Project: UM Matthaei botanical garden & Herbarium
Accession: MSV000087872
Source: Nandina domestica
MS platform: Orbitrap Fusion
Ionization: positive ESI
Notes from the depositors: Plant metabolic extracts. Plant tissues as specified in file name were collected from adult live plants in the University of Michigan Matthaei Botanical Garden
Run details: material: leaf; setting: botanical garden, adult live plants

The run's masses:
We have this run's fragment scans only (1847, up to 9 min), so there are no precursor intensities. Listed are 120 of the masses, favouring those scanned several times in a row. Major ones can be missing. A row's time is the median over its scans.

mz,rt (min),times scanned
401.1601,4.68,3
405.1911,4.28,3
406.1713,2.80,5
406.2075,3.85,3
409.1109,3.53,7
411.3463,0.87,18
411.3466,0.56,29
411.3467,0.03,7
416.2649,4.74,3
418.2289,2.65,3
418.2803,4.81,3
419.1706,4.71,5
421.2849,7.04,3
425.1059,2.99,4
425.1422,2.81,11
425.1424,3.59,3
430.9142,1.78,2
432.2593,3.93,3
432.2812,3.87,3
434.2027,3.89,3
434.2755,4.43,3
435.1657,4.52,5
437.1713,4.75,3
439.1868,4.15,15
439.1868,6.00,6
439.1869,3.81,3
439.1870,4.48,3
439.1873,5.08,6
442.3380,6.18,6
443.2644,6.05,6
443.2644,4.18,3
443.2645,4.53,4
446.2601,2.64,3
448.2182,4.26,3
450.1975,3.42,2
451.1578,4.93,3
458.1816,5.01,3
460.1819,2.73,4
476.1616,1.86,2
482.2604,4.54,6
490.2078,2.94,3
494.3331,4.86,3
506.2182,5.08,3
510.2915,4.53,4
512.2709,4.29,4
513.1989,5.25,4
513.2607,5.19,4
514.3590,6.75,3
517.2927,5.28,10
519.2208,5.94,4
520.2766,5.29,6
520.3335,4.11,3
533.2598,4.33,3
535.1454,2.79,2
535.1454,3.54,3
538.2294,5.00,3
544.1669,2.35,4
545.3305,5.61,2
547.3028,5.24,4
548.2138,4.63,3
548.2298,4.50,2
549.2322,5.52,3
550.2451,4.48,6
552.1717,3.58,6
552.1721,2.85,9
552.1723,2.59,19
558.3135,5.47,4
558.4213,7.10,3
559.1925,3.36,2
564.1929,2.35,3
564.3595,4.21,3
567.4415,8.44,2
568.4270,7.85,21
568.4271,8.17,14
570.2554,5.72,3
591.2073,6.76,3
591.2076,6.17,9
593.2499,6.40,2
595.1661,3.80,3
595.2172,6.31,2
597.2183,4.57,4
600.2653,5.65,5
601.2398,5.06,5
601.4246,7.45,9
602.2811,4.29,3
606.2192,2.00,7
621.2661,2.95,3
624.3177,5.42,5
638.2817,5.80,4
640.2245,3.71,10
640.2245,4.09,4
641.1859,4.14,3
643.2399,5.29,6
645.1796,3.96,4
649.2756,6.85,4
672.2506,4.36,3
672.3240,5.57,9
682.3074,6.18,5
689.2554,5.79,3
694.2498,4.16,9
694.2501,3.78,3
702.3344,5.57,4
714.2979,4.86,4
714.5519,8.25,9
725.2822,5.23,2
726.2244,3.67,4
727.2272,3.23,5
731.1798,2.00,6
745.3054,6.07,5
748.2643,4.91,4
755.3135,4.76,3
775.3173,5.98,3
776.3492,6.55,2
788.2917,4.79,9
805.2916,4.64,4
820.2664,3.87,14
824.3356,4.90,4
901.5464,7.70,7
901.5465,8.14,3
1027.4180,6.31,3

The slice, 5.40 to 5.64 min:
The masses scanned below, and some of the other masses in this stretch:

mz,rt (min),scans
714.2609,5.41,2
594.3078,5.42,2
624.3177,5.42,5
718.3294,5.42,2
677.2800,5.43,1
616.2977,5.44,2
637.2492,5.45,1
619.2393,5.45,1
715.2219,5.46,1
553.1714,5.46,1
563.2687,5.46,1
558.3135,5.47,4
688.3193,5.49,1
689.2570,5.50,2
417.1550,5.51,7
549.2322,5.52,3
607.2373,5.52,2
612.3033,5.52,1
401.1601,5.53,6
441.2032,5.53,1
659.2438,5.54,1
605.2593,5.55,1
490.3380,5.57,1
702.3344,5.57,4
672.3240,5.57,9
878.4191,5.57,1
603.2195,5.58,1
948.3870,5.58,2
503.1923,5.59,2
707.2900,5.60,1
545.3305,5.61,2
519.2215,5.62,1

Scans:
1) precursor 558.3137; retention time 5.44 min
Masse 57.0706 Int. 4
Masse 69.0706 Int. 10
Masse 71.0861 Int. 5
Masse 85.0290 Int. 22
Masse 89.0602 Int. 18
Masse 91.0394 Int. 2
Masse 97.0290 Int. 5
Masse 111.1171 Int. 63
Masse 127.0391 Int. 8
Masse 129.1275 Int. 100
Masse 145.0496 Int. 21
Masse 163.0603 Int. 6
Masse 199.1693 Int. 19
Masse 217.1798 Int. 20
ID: Ion C24H48NO13+, likely [M+NH4]+ of C24H44O13; structure open. Class: Fatty Acyls.
Assigned peaks:
  57.0706 = C4H9+
  69.0706 = C5H9+
  71.0861 = C5H11+
  85.0290 = C4H5O2+
  89.0602 = C4H9O2+
  97.0290 = C5H5O2+
  111.1171 = C8H15+
  127.0391 = C6H7O3+
  129.1275 = C8H17O+
  145.0496 = C6H9O4+
  163.0603 = C6H11O5+
  199.1693 = C12H23O2+
  217.1798 = C12H25O3+

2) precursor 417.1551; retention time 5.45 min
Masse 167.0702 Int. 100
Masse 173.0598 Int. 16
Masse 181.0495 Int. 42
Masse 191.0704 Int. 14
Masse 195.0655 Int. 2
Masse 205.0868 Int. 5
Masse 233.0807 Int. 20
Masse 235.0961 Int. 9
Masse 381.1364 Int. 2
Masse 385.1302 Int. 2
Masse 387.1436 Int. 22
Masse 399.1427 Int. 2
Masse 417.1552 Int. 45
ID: Ion formula C22H25O8+; adduct and structure open. Class: Furanoid lignans.
Assigned peaks:
  167.0702 = C9H11O3+
  173.0598 = C11H9O2+
  181.0495 = C9H9O4+
  191.0704 = C11H11O3+
  205.0868 = C12H13O3+
  233.0807 = C13H13O4+
  235.0961 = C13H15O4+
  387.1436 = C21H23O7+ (loss of CH2O)
  417.1552 = C22H25O8+ (precursor)

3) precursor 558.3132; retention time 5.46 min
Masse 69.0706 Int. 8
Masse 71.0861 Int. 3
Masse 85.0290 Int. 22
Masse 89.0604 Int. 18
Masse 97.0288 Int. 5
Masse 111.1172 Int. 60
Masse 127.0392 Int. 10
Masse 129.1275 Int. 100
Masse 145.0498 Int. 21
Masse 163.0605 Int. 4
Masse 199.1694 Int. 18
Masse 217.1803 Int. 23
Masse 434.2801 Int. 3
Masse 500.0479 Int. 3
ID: Ion C24H48NO13+, likely [M+NH4]+ of C24H44O13; structure open. Class: Fatty Acyls.
Assigned peaks:
  69.0706 = C5H9+
  85.0290 = C4H5O2+
  89.0604 = C4H9O2+
  97.0288 = C5H5O2+
  111.1172 = C8H15+
  127.0392 = C6H7O3+
  129.1275 = C8H17O+
  145.0498 = C6H9O4+
  163.0605 = C6H11O5+
  199.1694 = C12H23O2+
  217.1803 = C12H25O3+

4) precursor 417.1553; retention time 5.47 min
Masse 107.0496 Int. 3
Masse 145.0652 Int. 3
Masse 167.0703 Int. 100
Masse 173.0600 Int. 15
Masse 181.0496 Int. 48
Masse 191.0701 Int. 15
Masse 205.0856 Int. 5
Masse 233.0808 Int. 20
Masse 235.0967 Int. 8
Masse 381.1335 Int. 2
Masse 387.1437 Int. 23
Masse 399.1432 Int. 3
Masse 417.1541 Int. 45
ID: Ion formula C22H25O8+; adduct and structure open. Class: Furanoid lignans.
Assigned peaks:
  167.0703 = C9H11O3+
  173.0600 = C11H9O2+
  181.0496 = C9H9O4+
  191.0701 = C11H11O3+
  205.0856 = C12H13O3+
  233.0808 = C13H13O4+
  235.0967 = C13H15O4+
  387.1437 = C21H23O7+ (loss of CH2O)
  417.1541 = C22H25O8+ (precursor)

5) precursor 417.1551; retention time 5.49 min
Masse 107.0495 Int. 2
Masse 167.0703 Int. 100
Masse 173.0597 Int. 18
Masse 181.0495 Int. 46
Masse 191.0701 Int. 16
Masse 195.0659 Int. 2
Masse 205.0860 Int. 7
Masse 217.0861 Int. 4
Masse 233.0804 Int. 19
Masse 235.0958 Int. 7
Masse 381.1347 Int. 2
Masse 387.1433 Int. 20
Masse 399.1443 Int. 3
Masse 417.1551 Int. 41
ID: Ion formula C22H25O8+; adduct and structure open. Class: Furanoid lignans.
Assigned peaks:
  167.0703 = C9H11O3+
  173.0597 = C11H9O2+
  181.0495 = C9H9O4+
  191.0701 = C11H11O3+
  205.0860 = C12H13O3+
  233.0804 = C13H13O4+
  235.0958 = C13H15O4+
  387.1433 = C21H23O7+ (loss of CH2O)
  417.1551 = C22H25O8+ (precursor)

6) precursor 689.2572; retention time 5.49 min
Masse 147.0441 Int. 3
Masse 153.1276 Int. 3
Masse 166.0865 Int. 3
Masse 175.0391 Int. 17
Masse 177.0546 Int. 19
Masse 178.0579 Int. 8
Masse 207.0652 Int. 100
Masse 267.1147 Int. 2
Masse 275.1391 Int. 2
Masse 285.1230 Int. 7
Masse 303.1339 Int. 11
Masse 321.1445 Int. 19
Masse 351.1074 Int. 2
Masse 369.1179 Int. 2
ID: Candidate ion formulas, none certain: C33H41N2O14+, score 0.10.

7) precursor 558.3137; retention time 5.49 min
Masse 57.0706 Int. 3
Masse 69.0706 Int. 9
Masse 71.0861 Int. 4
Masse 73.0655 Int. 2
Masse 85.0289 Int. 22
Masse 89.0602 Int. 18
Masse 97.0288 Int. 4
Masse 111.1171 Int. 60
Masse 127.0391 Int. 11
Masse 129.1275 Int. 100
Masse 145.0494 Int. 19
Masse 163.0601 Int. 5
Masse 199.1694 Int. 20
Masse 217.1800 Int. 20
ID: Ion C24H48NO13+, likely [M+NH4]+ of C24H44O13; structure open. Class: Fatty Acyls.
Assigned peaks:
  69.0706 = C5H9+
  71.0861 = C5H11+
  85.0289 = C4H5O2+
  89.0602 = C4H9O2+
  111.1171 = C8H15+
  127.0391 = C6H7O3+
  129.1275 = C8H17O+
  145.0494 = C6H9O4+
  163.0601 = C6H11O5+
  199.1694 = C12H23O2+
  217.1800 = C12H25O3+

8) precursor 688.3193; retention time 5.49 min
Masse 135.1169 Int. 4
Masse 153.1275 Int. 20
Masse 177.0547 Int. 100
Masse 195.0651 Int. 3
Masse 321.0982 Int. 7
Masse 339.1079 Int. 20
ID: Best ion formula, uncertain: C32H50NO15+. This ion alone may not settle the call.
Assigned peaks:
  135.1169 = C10H15+
  153.1275 = C10H17O+
  177.0547 = C10H9O3+
  321.0982 = C16H17O7+
  339.1079 = C16H19O8+

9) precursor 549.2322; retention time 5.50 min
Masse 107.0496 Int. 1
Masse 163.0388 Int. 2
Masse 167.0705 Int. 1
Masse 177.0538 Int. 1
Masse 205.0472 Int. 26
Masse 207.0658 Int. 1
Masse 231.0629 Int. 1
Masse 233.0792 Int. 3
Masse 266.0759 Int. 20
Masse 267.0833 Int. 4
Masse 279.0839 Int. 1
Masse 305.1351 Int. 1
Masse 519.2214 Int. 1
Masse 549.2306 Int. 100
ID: Best ion formula, uncertain: C26H38NaO11+.
Assigned peaks:
  163.0388 = C9H7O3+
  205.0472 = C9H10NaO4+
  233.0792 = C11H14NaO4+
  266.0759 = C11H15NaO6+•
  267.0833 = C11H16NaO6+
  549.2306 = C26H38NaO11+ (precursor)

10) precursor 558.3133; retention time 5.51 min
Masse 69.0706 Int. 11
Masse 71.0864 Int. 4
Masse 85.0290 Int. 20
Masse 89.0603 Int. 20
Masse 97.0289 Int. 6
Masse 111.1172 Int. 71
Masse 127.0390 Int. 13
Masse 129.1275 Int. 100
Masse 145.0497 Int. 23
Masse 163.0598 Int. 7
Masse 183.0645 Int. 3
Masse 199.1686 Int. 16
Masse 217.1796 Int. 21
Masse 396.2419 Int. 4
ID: Ion C24H48NO13+, likely [M+NH4]+ of C24H44O13; structure open. Class: Fatty Acyls.
Assigned peaks:
  69.0706 = C5H9+
  85.0290 = C4H5O2+
  89.0603 = C4H9O2+
  97.0289 = C5H5O2+
  111.1172 = C8H15+
  127.0390 = C6H7O3+
  129.1275 = C8H17O+
  145.0497 = C6H9O4+
  163.0598 = C6H11O5+
  199.1686 = C12H23O2+
  217.1796 = C12H25O3+

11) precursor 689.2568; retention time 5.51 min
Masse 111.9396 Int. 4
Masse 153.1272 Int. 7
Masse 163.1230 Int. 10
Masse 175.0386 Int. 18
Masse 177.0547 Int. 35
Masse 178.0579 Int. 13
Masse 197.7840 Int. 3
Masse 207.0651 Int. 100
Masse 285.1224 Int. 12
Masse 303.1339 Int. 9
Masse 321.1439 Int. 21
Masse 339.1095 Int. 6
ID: Small ions: 163.1230 C10H15N2+. Candidate ion formulas, none certain: C33H41N2O14+, score 0.14.

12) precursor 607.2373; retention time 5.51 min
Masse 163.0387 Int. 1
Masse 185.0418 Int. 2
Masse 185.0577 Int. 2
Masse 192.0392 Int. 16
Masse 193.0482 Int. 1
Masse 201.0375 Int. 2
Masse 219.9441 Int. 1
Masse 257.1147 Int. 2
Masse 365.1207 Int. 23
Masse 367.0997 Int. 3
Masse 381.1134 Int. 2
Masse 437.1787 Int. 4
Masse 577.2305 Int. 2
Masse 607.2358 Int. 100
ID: Ion C28H40NaO13+, likely [M+Na]+ of C28H40O13; structure open.
Assigned peaks:
  163.0387 = C9H7O3+
  185.0418 = C6H10NaO5+
  185.0577 = C10H10NaO2+
  192.0392 = C8H9NaO4+•
  193.0482 = C8H10NaO4+
  201.0375 = C6H10NaO6+
  257.1147 = C14H18NaO3+
  365.1207 = C16H22NaO8+
  367.0997 = C15H20NaO9+
  437.1787 = C20H30NaO9+
  607.2358 = C28H40NaO13+ (precursor)

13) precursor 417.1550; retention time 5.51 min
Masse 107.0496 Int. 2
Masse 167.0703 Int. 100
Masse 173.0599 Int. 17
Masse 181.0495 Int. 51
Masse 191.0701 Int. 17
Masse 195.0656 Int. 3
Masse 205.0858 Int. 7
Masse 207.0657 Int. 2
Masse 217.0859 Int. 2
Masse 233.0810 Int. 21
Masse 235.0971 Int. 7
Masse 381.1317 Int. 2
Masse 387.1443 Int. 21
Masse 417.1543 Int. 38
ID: Ion formula C22H25O8+; adduct and structure open. Class: Furanoid lignans.
Assigned peaks:
  167.0703 = C9H11O3+
  173.0599 = C11H9O2+
  181.0495 = C9H9O4+
  191.0701 = C11H11O3+
  205.0858 = C12H13O3+
  233.0810 = C13H13O4+
  235.0971 = C13H15O4+
  387.1443 = C21H23O7+ (loss of CH2O)
  417.1543 = C22H25O8+ (precursor)

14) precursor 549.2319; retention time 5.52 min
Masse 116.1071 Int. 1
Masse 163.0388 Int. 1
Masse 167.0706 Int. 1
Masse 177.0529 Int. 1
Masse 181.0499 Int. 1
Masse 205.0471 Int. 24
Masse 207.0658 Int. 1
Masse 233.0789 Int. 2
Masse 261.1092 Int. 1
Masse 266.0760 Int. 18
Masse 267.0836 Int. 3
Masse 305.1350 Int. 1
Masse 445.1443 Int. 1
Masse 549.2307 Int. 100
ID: Best ion formula, uncertain: C26H38NaO11+.
Assigned peaks:
  205.0471 = C9H10NaO4+
  233.0789 = C11H14NaO4+
  266.0760 = C11H15NaO6+•
  267.0836 = C11H16NaO6+
  305.1350 = C15H22NaO5+
  549.2307 = C26H38NaO11+ (precursor)

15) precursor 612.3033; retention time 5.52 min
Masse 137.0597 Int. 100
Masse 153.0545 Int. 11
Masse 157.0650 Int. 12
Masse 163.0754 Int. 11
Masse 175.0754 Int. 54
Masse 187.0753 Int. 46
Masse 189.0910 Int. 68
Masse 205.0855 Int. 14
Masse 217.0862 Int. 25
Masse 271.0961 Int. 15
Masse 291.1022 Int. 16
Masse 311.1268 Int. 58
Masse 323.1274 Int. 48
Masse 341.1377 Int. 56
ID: Ion C30H46NO12+, likely [M+NH4]+ of C30H42O12; structure open.
Chance of each structure for C30H42O12 [M+NH4]+:
  CCCCOC(c1ccc(O)c(OC)c1)C1COC(c2ccc(O)c(OC)c2)C1COC1OC(CO)C(O)C(O)C1O, p=34%
  CCCCOC(c1ccc(O)c(OC)c1)C1COC(c2ccc(OC3OC(CO)C(O)C(O)C3O)c(OC)c2)C1CO (in silico), p=5%
  none of these, p=61%
Assigned peaks:
  137.0597 = C8H9O2+
  153.0545 = C8H9O3+
  157.0650 = C11H9O+
  163.0754 = C10H11O2+
  175.0754 = C11H11O2+
  187.0753 = C12H11O2+
  189.0910 = C12H13O2+
  205.0855 = C12H13O3+
  217.0862 = C13H13O3+
  271.0961 = C16H15O4+
  291.1022 = C19H15O3+
  311.1268 = C19H19O4+
  323.1274 = C20H19O4+

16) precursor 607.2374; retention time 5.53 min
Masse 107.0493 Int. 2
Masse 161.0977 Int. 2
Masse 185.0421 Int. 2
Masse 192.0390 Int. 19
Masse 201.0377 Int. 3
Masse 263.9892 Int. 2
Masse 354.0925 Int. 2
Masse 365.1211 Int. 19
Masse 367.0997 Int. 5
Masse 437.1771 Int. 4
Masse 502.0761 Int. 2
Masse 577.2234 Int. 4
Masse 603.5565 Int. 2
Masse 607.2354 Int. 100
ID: Ion C28H40NaO13+, likely [M+Na]+ of C28H40O13; structure open.
Assigned peaks:
  107.0493 = C7H7O+
  185.0421 = C6H10NaO5+
  192.0390 = C8H9NaO4+•
  201.0377 = C6H10NaO6+
  354.0925 = C14H19NaO9+•
  365.1211 = C16H22NaO8+
  367.0997 = C15H20NaO9+
  437.1771 = C20H30NaO9+
  577.2234 = C27H38NaO12+ (loss of CH2O)
  607.2354 = C28H40NaO13+ (precursor)

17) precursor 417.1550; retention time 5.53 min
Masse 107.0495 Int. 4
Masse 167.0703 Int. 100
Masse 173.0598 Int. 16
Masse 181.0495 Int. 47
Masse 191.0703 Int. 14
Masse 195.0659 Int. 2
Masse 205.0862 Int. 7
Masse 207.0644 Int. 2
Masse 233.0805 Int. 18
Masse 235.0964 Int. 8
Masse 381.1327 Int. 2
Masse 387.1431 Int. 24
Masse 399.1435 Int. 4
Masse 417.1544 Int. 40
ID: Ion formula C22H25O8+; adduct and structure open. Class: Furanoid lignans.
Assigned peaks:
  167.0703 = C9H11O3+
  173.0598 = C11H9O2+
  181.0495 = C9H9O4+
  191.0703 = C11H11O3+
  205.0862 = C12H13O3+
  233.0805 = C13H13O4+
  235.0964 = C13H15O4+
  387.1431 = C21H23O7+ (loss of CH2O)
  417.1544 = C22H25O8+ (precursor)

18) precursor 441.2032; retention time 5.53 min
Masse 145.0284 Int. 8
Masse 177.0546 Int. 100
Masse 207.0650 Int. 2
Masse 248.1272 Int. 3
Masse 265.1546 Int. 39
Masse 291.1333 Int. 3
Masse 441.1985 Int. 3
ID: Formula C24H28N2O6, ion [M+H]+. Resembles Diferuloyl putrescine (COc1cc(C=CC(=O)NCCCCNC(=O)C=Cc2ccc(O)c(OC)c2)ccc1O) but not peak for peak; possibly an isomer. Class: Phenols.
Assigned peaks:
  145.0284 = C9H5O2+
  177.0546 = C10H9O3+
  248.1272 = C14H18NO3+
  265.1546 = C14H21N2O3+
  291.1333 = C15H19N2O4+
  441.1985 = C24H29N2O6+ (precursor)

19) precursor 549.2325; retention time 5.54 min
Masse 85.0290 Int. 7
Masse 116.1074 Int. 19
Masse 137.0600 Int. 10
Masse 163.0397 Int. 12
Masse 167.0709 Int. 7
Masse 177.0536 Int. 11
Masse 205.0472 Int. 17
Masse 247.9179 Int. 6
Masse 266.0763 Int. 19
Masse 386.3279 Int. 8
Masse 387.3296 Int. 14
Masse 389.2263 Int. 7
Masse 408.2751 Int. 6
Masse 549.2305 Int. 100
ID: Best ion formula, uncertain: C28H37O11+. This scan alone may not settle the call.

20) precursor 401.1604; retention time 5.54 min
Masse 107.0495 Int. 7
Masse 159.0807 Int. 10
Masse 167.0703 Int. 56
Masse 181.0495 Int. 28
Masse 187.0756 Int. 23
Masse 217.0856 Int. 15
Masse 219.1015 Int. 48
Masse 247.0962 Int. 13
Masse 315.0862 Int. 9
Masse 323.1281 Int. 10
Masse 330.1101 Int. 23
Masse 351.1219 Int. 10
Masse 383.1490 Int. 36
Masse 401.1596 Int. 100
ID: Ion formula C22H25O7+; adduct and structure open.
Assigned peaks:
  107.0495 = C7H7O+
  159.0807 = C11H11O+
  167.0703 = C9H11O3+
  181.0495 = C9H9O4+
  187.0756 = C12H11O2+
  217.0856 = C13H13O3+
  219.1015 = C13H15O3+
  247.0962 = C14H15O4+
  315.0862 = C17H15O6+ (loss of C5H10O)
  323.1281 = C20H19O4+ (loss of C2H6O3)
  330.1101 = C18H18O6+•
  351.1219 = C21H19O5+
  383.1490 = C22H23O6+ (loss of H2O)
  401.1596 = C22H25O7+ (precursor)

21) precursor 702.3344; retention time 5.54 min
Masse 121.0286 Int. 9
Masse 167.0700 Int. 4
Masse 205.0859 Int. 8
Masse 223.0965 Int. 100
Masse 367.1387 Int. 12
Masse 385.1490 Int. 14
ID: Candidate ion formulas, none certain: C33H52NO15+, score 0.78. The first would be C33H48O15 as [M+NH4]+. Under C33H52NO15+: assigned product ions: 385.1490 C18H25O9+, 367.1387 C18H23O8+, 223.0965 C12H15O4+, 205.0859 C12H13O3+, 167.0700 C9H11O3+, 121.0286 C7H5O2+.

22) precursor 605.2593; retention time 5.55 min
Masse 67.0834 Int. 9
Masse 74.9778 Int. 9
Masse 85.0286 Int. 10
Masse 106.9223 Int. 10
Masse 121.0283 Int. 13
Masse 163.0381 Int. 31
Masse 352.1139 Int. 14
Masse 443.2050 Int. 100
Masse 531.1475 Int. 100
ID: Ion C29H42NaO12+, likely [M+Na]+ of C29H42O12; structure open. This ion alone may not settle the call.
Assigned peaks:
  85.0286 = C4H5O2+
  121.0283 = C7H5O2+
  443.2050 = C23H32NaO7+

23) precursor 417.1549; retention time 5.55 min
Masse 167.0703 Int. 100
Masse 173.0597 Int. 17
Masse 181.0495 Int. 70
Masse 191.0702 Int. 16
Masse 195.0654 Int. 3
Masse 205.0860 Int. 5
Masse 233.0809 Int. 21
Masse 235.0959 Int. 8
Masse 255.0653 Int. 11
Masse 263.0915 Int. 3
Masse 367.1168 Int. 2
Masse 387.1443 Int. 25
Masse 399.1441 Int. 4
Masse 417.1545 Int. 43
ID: [M+H-H2O]+ of C22H26O9; best candidate, uncertain: Ciwujiatone, COc1cc(C(=O)C2COC(c3cc(OC)c(O)c(OC)c3)C2CO)cc(OC)c1O. Class: Furanoid lignans.
Chance of each structure for C22H26O9 [M+H-H2O]+:
  Ciwujiatone, COc1cc(C(=O)C2COC(c3cc(OC)c(O)c(OC)c3)C2CO)cc(OC)c1O, p=59%
  COc1cc(C2OCC3C2COC3(O)c2cc(OC)c(O)c(OC)c2)cc(OC)c1O (in silico), p=3%
  none of these, p=38%
Assigned peaks:
  167.0703 = C9H11O3+
  173.0597 = C11H9O2+
  181.0495 = C9H9O4+
  191.0702 = C11H11O3+
  205.0860 = C12H13O3+
  233.0809 = C13H13O4+
  235.0959 = C13H15O4+
  255.0653 = C15H11O4+
  387.1443 = C21H23O7+ (loss of CH2O)
  417.1545 = C22H25O8+ (precursor)

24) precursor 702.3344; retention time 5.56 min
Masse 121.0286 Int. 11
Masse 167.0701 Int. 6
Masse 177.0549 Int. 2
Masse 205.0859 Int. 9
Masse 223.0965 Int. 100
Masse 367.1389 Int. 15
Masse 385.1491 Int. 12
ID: Candidate ion formulas, none certain: C33H52NO15+, score 0.78. The first would be C33H48O15 as [M+NH4]+. Under C33H52NO15+: assigned product ions: 385.1491 C18H25O9+, 367.1389 C18H23O8+, 223.0965 C12H15O4+, 205.0859 C12H13O3+, 167.0701 C9H11O3+, 121.0286 C7H5O2+.

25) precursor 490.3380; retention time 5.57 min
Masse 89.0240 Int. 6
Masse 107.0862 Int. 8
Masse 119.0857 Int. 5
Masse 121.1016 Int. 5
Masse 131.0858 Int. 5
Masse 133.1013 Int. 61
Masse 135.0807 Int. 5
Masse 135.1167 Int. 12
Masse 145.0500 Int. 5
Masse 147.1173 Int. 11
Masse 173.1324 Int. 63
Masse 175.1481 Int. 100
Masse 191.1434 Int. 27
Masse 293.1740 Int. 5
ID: Best ion formula, uncertain: C25H48NO8+.
Assigned peaks:
  89.0240 = C3H5O3+
  107.0862 = C8H11+
  119.0857 = C9H11+
  121.1016 = C9H13+
  131.0858 = C10H11+
  133.1013 = C10H13+
  135.0807 = C9H11O+
  135.1167 = C10H15+
  145.0500 = C6H9O4+
  147.1173 = C11H15+
  173.1324 = C13H17+
  175.1481 = C13H19+
  191.1434 = C13H19O+

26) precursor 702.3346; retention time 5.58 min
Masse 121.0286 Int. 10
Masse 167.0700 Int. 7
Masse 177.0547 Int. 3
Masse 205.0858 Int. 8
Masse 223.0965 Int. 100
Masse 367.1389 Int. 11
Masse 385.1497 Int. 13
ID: Candidate ion formulas, none certain: C33H52NO15+, score 0.78. The first would be C33H48O15 as [M+NH4]+. Under C33H52NO15+: peaks explained: 385.1497 C18H25O9+, 367.1389 C18H23O8+, 223.0965 C12H15O4+, 205.0858 C12H13O3+, 167.0700 C9H11O3+, 121.0286 C7H5O2+.

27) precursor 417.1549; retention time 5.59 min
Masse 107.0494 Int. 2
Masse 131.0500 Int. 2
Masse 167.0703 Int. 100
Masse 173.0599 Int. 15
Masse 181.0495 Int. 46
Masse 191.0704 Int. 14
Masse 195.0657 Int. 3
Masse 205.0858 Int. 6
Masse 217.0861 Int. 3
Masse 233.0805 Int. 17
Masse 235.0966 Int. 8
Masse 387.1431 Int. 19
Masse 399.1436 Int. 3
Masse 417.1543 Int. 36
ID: Ion formula C22H25O8+; adduct and structure open. Class: Furanoid lignans.
Assigned peaks:
  167.0703 = C9H11O3+
  173.0599 = C11H9O2+
  181.0495 = C9H9O4+
  191.0704 = C11H11O3+
  205.0858 = C12H13O3+
  233.0805 = C13H13O4+
  235.0966 = C13H15O4+
  387.1431 = C21H23O7+ (loss of CH2O)
  417.1543 = C22H25O8+ (precursor)

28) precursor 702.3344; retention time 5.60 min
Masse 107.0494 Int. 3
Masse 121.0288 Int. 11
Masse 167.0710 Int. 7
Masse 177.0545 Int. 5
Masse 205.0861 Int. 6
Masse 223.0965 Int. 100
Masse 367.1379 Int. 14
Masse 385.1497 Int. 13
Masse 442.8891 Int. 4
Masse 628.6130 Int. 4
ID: Candidate ion formulas, none certain: C33H52NO15+, score 0.70. The first would be C33H48O15 as [M+NH4]+. Under C33H52NO15+: fragments: 385.1497 C18H25O9+, 367.1379 C18H23O8+, 223.0965 C12H15O4+, 205.0861 C12H13O3+, 177.0545 C10H9O3+, 167.0710 C9H11O3+, 121.0288 C7H5O2+.

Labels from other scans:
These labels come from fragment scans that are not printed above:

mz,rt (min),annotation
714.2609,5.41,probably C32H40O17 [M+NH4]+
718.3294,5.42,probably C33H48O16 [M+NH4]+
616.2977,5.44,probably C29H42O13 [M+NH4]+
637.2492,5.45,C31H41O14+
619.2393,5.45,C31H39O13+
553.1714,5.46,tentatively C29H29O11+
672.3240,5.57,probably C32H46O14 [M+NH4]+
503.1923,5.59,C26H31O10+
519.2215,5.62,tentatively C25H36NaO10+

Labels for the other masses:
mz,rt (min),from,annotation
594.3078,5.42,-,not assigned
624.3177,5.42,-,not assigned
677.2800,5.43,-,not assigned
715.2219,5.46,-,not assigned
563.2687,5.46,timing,probably [M+Na]+ of the molecule that gives 558.3135 (C24H44O13)
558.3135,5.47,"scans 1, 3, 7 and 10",probably C24H44O13 [M+NH4]+
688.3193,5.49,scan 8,tentatively C32H50NO15+
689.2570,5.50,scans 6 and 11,not assigned
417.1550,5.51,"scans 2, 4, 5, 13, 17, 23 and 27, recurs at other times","tentatively Ciwujiatone, C22H26O9 [M+H-H2O]+ (perhaps background, or a peak's tail)"
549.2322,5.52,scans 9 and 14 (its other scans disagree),tentatively C26H38NaO11+
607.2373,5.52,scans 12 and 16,probably C28H40O13 [M+Na]+
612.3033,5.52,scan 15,probably C30H42O12 [M+NH4]+
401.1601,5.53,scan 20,C22H25O7+
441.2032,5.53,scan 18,"tentatively Diferuloyl putrescine or an isomer, C24H28N2O6 [M+H]+"
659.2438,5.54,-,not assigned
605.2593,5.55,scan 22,probably C29H42O12 [M+Na]+
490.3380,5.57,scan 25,tentatively C25H48NO8+
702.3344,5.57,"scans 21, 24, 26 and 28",not assigned
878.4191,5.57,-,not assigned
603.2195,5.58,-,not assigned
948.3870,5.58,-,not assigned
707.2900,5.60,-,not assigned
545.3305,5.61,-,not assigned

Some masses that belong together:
- At 5.47 min, 2 masses probably come from one molecule, C24H44O13: 558.3135 [M+NH4]+ and 563.2687 [M+Na]+.